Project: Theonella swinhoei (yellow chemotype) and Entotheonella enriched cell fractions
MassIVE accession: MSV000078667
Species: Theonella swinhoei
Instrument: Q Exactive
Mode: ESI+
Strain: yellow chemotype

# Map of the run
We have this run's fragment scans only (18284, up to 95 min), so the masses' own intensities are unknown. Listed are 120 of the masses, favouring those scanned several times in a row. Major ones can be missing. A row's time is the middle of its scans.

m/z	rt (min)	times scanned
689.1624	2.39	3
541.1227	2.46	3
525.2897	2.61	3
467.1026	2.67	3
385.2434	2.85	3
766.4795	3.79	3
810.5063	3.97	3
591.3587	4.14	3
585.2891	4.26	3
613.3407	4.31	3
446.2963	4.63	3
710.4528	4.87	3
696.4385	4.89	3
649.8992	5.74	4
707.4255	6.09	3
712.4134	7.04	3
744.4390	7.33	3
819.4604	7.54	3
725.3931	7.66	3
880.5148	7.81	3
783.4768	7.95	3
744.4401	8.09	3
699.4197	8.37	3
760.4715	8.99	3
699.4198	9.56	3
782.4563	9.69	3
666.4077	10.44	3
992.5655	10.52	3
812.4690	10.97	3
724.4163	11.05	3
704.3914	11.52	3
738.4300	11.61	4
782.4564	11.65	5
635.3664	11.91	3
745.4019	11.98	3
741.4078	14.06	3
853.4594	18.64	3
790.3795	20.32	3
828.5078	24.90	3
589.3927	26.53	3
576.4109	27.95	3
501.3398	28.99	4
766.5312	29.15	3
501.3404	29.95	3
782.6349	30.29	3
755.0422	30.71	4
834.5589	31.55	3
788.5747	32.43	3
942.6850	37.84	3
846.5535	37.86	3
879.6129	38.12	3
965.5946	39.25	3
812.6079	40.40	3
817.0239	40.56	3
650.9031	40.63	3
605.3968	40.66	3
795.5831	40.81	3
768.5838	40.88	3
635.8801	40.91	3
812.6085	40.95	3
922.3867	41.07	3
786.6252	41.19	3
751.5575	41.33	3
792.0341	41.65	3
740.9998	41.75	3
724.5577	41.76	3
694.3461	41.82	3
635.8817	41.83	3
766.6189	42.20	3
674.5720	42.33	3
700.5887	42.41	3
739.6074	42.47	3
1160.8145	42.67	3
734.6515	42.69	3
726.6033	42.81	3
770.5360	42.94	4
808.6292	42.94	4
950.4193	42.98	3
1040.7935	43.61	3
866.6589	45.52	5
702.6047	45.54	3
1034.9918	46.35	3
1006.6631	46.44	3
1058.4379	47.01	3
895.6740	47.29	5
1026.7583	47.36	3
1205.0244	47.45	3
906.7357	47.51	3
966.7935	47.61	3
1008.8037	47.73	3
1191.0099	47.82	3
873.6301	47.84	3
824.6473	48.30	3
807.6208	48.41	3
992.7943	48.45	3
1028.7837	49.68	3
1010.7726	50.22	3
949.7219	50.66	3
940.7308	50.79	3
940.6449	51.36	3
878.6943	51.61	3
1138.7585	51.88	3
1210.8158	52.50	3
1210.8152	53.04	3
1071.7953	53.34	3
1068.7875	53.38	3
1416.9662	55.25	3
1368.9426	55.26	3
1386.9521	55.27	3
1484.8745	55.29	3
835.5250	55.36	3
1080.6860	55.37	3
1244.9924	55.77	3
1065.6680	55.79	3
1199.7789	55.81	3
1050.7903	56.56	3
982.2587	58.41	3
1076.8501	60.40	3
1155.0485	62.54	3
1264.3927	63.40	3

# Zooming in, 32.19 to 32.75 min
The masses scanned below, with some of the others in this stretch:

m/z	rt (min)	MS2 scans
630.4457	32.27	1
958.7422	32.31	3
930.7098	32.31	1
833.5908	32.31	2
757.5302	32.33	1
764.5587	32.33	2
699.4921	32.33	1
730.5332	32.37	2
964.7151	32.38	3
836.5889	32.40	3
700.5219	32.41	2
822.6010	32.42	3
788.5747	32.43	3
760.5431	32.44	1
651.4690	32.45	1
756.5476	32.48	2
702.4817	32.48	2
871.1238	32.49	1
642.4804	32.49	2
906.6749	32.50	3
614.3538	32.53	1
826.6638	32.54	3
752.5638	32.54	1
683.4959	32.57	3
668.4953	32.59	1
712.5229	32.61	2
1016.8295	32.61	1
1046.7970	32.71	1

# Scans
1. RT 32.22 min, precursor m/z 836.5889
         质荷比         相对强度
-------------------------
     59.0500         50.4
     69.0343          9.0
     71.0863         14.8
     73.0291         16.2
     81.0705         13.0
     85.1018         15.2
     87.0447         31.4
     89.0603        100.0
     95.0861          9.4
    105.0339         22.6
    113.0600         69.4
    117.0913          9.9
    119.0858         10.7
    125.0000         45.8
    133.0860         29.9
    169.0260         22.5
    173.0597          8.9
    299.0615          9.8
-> By mass alone: 89.0603 C4H9O2+, 87.0447 C4H7O2+, 85.1018 C6H13+, 81.0705 C6H9+, 73.0291 C3H5O2+, 71.0863 C5H11+, 59.0500 C3H7O+. Often a marker: 89.0603 (polyethylene glycol unit); isomers are possible.

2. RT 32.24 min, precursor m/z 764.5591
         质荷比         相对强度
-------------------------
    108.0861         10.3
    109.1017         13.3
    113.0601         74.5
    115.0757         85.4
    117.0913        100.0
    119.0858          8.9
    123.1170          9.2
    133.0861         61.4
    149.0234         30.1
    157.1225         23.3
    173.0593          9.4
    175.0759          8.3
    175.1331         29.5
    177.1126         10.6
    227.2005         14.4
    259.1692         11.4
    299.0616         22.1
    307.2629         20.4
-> Best ion formula, uncertain: C44H79NO7P+.
Annotated peaks: m/z 109.1017 C8H13+; m/z 113.0601 C6H9O2+; m/z 115.0757 C6H11O2+; m/z 117.0913 C6H13O2+; m/z 119.0858 C9H11+; m/z 123.1170 C9H15+; m/z 157.1225 C9H17O2+; m/z 175.0759 C11H11O2+; m/z 175.1331 C9H19O3+; m/z 227.2005 C14H27O2+; m/z 259.1692 C17H23O2+; m/z 307.2629 C20H35O2+

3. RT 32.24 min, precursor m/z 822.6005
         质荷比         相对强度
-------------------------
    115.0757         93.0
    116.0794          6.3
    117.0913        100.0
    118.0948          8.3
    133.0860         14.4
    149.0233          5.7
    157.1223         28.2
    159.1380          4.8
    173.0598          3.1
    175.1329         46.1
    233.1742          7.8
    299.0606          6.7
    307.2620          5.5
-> Best ion formula, uncertain: C47H85NO8P+.
Annotated peaks: m/z 115.0757 C6H11O2+; m/z 117.0913 C6H13O2+; m/z 157.1223 C9H17O2+; m/z 159.1380 C9H19O2+; m/z 175.1329 C9H19O3+; m/z 233.1742 C12H25O4+; m/z 307.2620 C20H35O2+

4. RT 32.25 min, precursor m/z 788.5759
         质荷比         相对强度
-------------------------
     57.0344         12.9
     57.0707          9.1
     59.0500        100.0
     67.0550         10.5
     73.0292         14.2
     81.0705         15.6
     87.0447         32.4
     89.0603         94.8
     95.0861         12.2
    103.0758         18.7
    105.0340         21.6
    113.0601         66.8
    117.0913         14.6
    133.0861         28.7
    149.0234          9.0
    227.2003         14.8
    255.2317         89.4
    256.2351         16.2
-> C39H82NO14+; most likely C39H78O14 as [M+NH4]+. No structure assigned.
Annotated peaks: m/z 57.0344 C3H5O+; m/z 57.0707 C4H9+; m/z 59.0500 C3H7O+; m/z 67.0550 C5H7+; m/z 73.0292 C3H5O2+; m/z 81.0705 C6H9+; m/z 87.0447 C4H7O2+; m/z 89.0603 C4H9O2+; m/z 95.0861 C7H11+; m/z 103.0758 C5H11O2+; m/z 105.0340 C7H5O+; m/z 113.0601 C6H9O2+; m/z 117.0913 C6H13O2+; m/z 227.2003 C14H27O2+; m/z 255.2317 C16H31O2+
Chance of each structure for C39H78O14 [M+NH4]+: CCCCCCCCCCCCCC(=O)OCCOCCOCCOCCOCCOCCOCCOCCOCCOCCOCCOCCOC (in silico), p=19%; something else, p=81%

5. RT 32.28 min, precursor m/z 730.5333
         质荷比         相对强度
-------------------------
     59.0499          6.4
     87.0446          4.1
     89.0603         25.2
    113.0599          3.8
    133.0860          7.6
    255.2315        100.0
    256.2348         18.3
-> C36H76NO13+; most likely C36H72O13 as [M+NH4]+. No structure assigned. Likely class: Fatty Acyls.
Annotated peaks: m/z 59.0499 C3H7O+; m/z 87.0446 C4H7O2+; m/z 89.0603 C4H9O2+; m/z 255.2315 C16H31O2+
Chance of each structure for C36H72O13 [M+NH4]+: CCCCCCCCCCCCCC(=O)OCCOCCOCCOCCOCCOCCOCCOCCOCCOCCOCCO, p=60%; something else, p=40%

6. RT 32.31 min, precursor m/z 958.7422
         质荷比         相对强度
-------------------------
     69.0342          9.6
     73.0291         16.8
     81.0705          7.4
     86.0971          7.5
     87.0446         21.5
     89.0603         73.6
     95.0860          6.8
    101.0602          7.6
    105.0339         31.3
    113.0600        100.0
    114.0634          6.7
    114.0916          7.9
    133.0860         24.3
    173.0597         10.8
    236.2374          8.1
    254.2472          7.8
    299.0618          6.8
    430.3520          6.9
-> By mass alone: 89.0603 C4H9O2+, 87.0446 C4H7O2+, 86.0971 C5H12N+, 73.0291 C3H5O2+. Often a marker: 89.0603 (polyethylene glycol unit); isomers are possible.

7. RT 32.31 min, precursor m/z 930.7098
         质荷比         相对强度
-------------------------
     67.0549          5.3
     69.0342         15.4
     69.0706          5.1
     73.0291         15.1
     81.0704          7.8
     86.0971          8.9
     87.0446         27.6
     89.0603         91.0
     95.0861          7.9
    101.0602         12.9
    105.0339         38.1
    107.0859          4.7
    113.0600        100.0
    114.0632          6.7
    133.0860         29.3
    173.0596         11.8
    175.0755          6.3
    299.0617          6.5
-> By mass alone: 89.0603 C4H9O2+, 87.0446 C4H7O2+, 86.0971 C5H12N+, 73.0291 C3H5O2+, 69.0706 C5H9+, 67.0549 C5H7+. Often a marker: 89.0603 (polyethylene glycol unit); isomers are possible.

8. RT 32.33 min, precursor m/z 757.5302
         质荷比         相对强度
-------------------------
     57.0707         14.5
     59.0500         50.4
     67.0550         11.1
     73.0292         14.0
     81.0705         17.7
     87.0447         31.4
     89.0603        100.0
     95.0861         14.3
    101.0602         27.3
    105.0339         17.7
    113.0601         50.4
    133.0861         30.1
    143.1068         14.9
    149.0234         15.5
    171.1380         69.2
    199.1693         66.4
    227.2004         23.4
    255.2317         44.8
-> By mass alone: 89.0603 C4H9O2+, 87.0447 C4H7O2+, 81.0705 C6H9+, 73.0292 C3H5O2+, 67.0550 C5H7+, 59.0500 C3H7O+, 57.0707 C4H9+. Often a marker: 89.0603 (polyethylene glycol unit); isomers are possible. Formula candidates: C38H77O14+ 0.14.

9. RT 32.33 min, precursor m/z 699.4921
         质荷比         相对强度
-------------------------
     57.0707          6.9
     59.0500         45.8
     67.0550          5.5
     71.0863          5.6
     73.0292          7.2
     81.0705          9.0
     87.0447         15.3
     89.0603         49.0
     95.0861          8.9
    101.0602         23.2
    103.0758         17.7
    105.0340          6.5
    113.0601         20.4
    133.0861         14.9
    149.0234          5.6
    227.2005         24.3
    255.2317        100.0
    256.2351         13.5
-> By mass alone: 89.0603 C4H9O2+, 87.0447 C4H7O2+, 81.0705 C6H9+, 73.0292 C3H5O2+, 71.0863 C5H11+, 67.0550 C5H7+, 59.0500 C3H7O+, 57.0707 C4H9+. Often a marker: 89.0603 (polyethylene glycol unit); isomers are possible. Formula candidates: C35H71O13+ 0.16; C39H72O8P+ 0.12.

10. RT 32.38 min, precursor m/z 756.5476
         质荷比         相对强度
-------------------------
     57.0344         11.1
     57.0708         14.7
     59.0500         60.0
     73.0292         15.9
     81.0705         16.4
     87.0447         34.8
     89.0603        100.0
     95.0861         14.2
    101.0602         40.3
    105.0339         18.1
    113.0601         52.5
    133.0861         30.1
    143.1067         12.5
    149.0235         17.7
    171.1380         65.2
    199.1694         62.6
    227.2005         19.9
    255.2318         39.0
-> By mass alone: 89.0603 C4H9O2+, 87.0447 C4H7O2+, 81.0705 C6H9+, 73.0292 C3H5O2+, 59.0500 C3H7O+, 57.0708 C4H9+, 57.0344 C3H5O+. Often a marker: 89.0603 (polyethylene glycol unit); isomers are possible.

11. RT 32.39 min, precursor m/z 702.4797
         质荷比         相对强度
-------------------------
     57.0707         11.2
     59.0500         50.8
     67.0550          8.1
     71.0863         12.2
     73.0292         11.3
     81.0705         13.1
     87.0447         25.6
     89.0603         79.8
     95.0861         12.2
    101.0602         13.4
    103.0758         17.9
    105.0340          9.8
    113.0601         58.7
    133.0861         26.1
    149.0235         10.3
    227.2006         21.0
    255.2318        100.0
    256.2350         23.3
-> By mass alone: 89.0603 C4H9O2+, 87.0447 C4H7O2+, 81.0705 C6H9+, 73.0292 C3H5O2+, 71.0863 C5H11+, 67.0550 C5H7+, 59.0500 C3H7O+, 57.0707 C4H9+. Often a marker: 89.0603 (polyethylene glycol unit); isomers are possible. Formula candidates: C37H68NO11+ 0.12.

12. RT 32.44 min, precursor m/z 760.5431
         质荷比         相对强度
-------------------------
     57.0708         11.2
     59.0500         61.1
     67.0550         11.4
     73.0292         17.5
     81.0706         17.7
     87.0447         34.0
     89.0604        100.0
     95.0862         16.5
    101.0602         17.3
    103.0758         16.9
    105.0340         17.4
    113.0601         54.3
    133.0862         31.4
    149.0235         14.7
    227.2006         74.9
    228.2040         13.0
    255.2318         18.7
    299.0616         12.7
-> [M+NH4]+ of C37H74O14; a weak lead is CCCCCCCCCCCC(=O)OCCOCCOCCOCCOCCOCCOCCOCCOCCOCCOCCOCCOC or something close to it.
Annotated peaks: m/z 57.0708 C4H9+; m/z 59.0500 C3H7O+; m/z 67.0550 C5H7+; m/z 73.0292 C3H5O2+; m/z 81.0706 C6H9+; m/z 87.0447 C4H7O2+; m/z 89.0604 C4H9O2+; m/z 95.0862 C7H11+; m/z 101.0602 C5H9O2+; m/z 103.0758 C5H11O2+; m/z 105.0340 C7H5O+; m/z 113.0601 C6H9O2+; m/z 227.2006 C14H27O2+; m/z 255.2318 C16H31O2+
Chance of each structure for C37H74O14 [M+NH4]+: CCCCCCCCCCCC(=O)OCCOCCOCCOCCOCCOCCOCCOCCOCCOCCOCCOCCOC, p=33%; something else, p=67%

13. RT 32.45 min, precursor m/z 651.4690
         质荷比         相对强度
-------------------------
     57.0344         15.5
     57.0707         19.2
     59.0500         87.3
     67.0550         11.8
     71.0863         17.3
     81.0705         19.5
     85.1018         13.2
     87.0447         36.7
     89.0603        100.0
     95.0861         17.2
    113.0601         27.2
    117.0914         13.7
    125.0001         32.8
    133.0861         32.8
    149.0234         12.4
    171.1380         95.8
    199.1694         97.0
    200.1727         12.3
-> By mass alone: 89.0603 C4H9O2+, 87.0447 C4H7O2+, 85.1018 C6H13+, 81.0705 C6H9+, 71.0863 C5H11+, 67.0550 C5H7+, 59.0500 C3H7O+, 57.0707 C4H9+, 57.0344 C3H5O+. Often a marker: 89.0603 (polyethylene glycol unit); isomers are possible.

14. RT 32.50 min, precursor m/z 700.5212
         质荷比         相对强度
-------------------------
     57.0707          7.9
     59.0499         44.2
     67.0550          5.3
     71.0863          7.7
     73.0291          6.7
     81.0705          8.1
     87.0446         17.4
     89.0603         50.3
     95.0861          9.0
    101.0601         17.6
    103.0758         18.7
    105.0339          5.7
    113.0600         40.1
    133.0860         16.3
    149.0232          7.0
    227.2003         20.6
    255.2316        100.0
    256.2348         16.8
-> Best ion formula, uncertain: C35H74NO12+.
Annotated peaks: m/z 57.0707 C4H9+; m/z 59.0499 C3H7O+; m/z 67.0550 C5H7+; m/z 71.0863 C5H11+; m/z 73.0291 C3H5O2+; m/z 81.0705 C6H9+; m/z 87.0446 C4H7O2+; m/z 89.0603 C4H9O2+; m/z 95.0861 C7H11+; m/z 101.0601 C5H9O2+; m/z 103.0758 C5H11O2+; m/z 105.0339 C7H5O+; m/z 113.0600 C6H9O2+; m/z 227.2003 C14H27O2+; m/z 255.2316 C16H31O2+
Chance of each structure for C35H70O12 [M+NH4]+: CCCCCCCCCCCCCC(=O)OCCOCCOCCOCCOCCOCCOCCOCCOCCOCCOC, p=33%; something else, p=67%

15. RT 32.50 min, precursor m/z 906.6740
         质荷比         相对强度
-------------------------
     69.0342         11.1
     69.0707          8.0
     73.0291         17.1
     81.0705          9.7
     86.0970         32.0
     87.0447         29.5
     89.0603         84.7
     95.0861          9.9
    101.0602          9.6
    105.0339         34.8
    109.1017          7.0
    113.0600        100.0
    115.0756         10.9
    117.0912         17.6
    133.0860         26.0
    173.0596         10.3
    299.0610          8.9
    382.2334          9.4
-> By mass alone: 89.0603 C4H9O2+, 87.0447 C4H7O2+, 86.0970 C5H12N+, 81.0705 C6H9+, 73.0291 C3H5O2+, 69.0707 C5H9+. Often a marker: 89.0603 (polyethylene glycol unit), 86.0970 (leucine or isoleucine immonium); isomers are possible.

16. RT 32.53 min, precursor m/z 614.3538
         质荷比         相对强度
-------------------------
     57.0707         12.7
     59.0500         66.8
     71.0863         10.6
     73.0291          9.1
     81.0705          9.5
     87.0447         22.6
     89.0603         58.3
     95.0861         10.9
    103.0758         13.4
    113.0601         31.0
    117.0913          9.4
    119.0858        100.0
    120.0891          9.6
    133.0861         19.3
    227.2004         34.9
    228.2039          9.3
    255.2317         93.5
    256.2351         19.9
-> By mass alone: 89.0603 C4H9O2+, 87.0447 C4H7O2+, 81.0705 C6H9+, 73.0291 C3H5O2+, 71.0863 C5H11+, 59.0500 C3H7O+, 57.0707 C4H9+. Often a marker: 89.0603 (polyethylene glycol unit); isomers are possible. Formula candidates: C31H52NO11+ 0.21.

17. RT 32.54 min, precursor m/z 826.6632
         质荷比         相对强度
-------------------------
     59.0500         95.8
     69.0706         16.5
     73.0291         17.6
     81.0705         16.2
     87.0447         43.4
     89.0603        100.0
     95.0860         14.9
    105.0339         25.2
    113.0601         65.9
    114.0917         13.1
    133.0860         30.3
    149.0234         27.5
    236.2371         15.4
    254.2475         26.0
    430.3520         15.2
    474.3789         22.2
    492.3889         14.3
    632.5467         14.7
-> By mass alone: 89.0603 C4H9O2+, 87.0447 C4H7O2+, 81.0705 C6H9+, 73.0291 C3H5O2+, 69.0706 C5H9+, 59.0500 C3H7O+. Often a marker: 89.0603 (polyethylene glycol unit); isomers are possible.

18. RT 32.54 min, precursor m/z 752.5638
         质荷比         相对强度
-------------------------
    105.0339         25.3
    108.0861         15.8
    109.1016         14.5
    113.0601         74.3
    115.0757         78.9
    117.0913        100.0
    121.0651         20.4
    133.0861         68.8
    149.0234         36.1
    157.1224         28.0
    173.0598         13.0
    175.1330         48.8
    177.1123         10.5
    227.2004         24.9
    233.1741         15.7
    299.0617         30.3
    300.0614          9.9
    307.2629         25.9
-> Unassigned.

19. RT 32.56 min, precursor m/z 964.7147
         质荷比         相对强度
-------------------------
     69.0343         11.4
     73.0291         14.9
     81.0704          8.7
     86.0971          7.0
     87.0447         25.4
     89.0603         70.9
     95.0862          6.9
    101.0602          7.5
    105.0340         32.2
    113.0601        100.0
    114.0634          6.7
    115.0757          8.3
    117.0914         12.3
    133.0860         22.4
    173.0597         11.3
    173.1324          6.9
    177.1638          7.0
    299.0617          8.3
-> By mass alone: 89.0603 C4H9O2+, 87.0447 C4H7O2+, 86.0971 C5H12N+, 73.0291 C3H5O2+. Often a marker: 89.0603 (polyethylene glycol unit); isomers are possible.

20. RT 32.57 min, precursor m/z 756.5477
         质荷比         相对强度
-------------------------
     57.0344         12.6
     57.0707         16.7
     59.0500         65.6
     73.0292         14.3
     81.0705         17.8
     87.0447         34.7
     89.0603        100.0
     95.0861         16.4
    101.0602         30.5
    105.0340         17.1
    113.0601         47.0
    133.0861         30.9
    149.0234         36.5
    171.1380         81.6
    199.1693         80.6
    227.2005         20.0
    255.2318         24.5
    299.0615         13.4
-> By mass alone: 89.0603 C4H9O2+, 87.0447 C4H7O2+, 81.0705 C6H9+, 73.0292 C3H5O2+, 59.0500 C3H7O+, 57.0707 C4H9+, 57.0344 C3H5O+. Often a marker: 89.0603 (polyethylene glycol unit); isomers are possible.

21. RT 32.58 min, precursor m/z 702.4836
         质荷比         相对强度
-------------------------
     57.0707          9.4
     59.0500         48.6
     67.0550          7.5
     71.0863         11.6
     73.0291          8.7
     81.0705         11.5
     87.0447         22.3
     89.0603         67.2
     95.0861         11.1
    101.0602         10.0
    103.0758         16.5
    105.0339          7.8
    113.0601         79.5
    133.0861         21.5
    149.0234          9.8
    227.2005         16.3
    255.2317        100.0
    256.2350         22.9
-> Best ion formula, uncertain: C37H68NO11+. This spectrum alone may not be enough to confirm it.
Annotated peaks: m/z 57.0707 C4H9+; m/z 59.0500 C3H7O+; m/z 67.0550 C5H7+; m/z 71.0863 C5H11+; m/z 73.0291 C3H5O2+; m/z 81.0705 C6H9+; m/z 87.0447 C4H7O2+; m/z 95.0861 C7H11+; m/z 101.0602 C5H9O2+; m/z 103.0758 C5H11O2+; m/z 105.0339 C7H5O+; m/z 113.0601 C6H9O2+; m/z 227.2005 C14H27O2+; m/z 255.2317 C16H31O2+

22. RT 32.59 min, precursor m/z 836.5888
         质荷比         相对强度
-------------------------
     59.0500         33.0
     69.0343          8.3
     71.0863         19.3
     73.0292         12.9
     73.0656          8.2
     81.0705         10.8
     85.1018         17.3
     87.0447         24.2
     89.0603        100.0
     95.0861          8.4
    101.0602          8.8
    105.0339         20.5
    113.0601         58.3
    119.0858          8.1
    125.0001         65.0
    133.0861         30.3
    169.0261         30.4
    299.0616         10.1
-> By mass alone: 89.0603 C4H9O2+, 87.0447 C4H7O2+, 85.1018 C6H13+, 81.0705 C6H9+, 73.0292 C3H5O2+, 71.0863 C5H11+, 59.0500 C3H7O+. Often a marker: 89.0603 (polyethylene glycol unit); isomers are possible.

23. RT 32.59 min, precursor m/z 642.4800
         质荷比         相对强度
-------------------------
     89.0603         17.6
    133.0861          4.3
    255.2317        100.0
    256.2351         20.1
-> Likely CCCCCCCCCCCCCC(=O)OCCOCCOCCOCCOCCOCCOCCOCCOCCO or a close isomer (C32H64O11, [M+NH4]+). Likely class: Fatty Acyls.
Annotated peaks: m/z 89.0603 C4H9O2+; m/z 255.2317 C16H31O2+

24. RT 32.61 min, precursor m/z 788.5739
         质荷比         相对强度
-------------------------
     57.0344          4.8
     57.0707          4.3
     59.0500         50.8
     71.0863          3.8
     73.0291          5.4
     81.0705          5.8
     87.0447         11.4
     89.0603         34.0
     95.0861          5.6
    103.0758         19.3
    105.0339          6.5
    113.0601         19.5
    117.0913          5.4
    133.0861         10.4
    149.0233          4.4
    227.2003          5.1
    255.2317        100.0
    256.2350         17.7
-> C39H82NO14+; most likely C39H78O14 as [M+NH4]+. No structure assigned.
Annotated peaks: m/z 57.0344 C3H5O+; m/z 57.0707 C4H9+; m/z 59.0500 C3H7O+; m/z 73.0291 C3H5O2+; m/z 81.0705 C6H9+; m/z 87.0447 C4H7O2+; m/z 89.0603 C4H9O2+; m/z 95.0861 C7H11+; m/z 103.0758 C5H11O2+; m/z 105.0339 C7H5O+; m/z 113.0601 C6H9O2+; m/z 117.0913 C6H13O2+; m/z 227.2003 C14H27O2+; m/z 255.2317 C16H31O2+
Chance of each structure for C39H78O14 [M+NH4]+: CCCCCCCCCCCCCC(=O)OCCOCCOCCOCCOCCOCCOCCOCCOCCOCCOCCOCCOC (in silico), p=19%; something else, p=81%

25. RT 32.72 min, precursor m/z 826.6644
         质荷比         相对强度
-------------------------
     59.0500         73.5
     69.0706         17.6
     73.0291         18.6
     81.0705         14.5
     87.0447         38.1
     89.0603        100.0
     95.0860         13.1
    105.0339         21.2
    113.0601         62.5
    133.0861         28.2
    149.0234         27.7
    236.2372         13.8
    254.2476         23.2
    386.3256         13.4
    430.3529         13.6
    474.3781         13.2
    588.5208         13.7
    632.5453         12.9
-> By mass alone: 89.0603 C4H9O2+, 87.0447 C4H7O2+, 81.0705 C6H9+, 73.0291 C3H5O2+, 69.0706 C5H9+, 59.0500 C3H7O+. Often a marker: 89.0603 (polyethylene glycol unit); isomers are possible.

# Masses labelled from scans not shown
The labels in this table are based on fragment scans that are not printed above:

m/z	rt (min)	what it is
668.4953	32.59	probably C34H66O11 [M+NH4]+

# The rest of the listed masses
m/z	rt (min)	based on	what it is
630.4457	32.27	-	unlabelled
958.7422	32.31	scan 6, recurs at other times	unlabelled (perhaps background, or a peak's tail)
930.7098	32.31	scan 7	unlabelled
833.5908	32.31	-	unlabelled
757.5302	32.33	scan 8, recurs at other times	unlabelled (perhaps background, or a peak's tail)
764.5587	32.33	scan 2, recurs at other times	tentatively C44H79NO7P+ (perhaps background, or a peak's tail)
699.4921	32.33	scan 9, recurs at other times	unlabelled (perhaps background, or a peak's tail)
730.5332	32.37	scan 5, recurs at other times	probably C36H72O13 [M+NH4]+ (perhaps background, or a peak's tail)
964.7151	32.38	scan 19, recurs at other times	unlabelled (perhaps background, or a peak's tail)
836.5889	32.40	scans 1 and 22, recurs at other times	unlabelled (perhaps background, or a peak's tail)
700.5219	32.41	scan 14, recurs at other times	tentatively C35H74NO12+ (perhaps background, or a peak's tail)
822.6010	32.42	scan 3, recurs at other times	tentatively C47H85NO8P+ (perhaps background, or a peak's tail)
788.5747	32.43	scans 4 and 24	probably C39H78O14 [M+NH4]+
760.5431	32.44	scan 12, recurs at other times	tentatively CCCCCCCCCCCC(=O)OCCOCCOCCOCCOCCOCCOCCOCCOCCOCCOCCOCCOC or an isomer, C37H74O14 [M+NH4]+, usually a lab contaminant (perhaps background, or a peak's tail)
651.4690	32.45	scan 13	unlabelled
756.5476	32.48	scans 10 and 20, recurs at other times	unlabelled (perhaps background, or a peak's tail)
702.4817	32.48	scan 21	tentatively C37H68NO11+
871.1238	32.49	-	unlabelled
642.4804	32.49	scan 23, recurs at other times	likely CCCCCCCCCCCCCC(=O)OCCOCCOCCOCCOCCOCCOCCOCCOCCO or an isomer, C32H64O11 [M+NH4]+, usually a lab contaminant (perhaps background, or a peak's tail)
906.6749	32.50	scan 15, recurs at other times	unlabelled (perhaps background, or a peak's tail)
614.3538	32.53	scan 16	unlabelled
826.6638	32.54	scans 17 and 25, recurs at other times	unlabelled (perhaps background, or a peak's tail)
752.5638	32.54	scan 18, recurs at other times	unlabelled (perhaps background, or a peak's tail)
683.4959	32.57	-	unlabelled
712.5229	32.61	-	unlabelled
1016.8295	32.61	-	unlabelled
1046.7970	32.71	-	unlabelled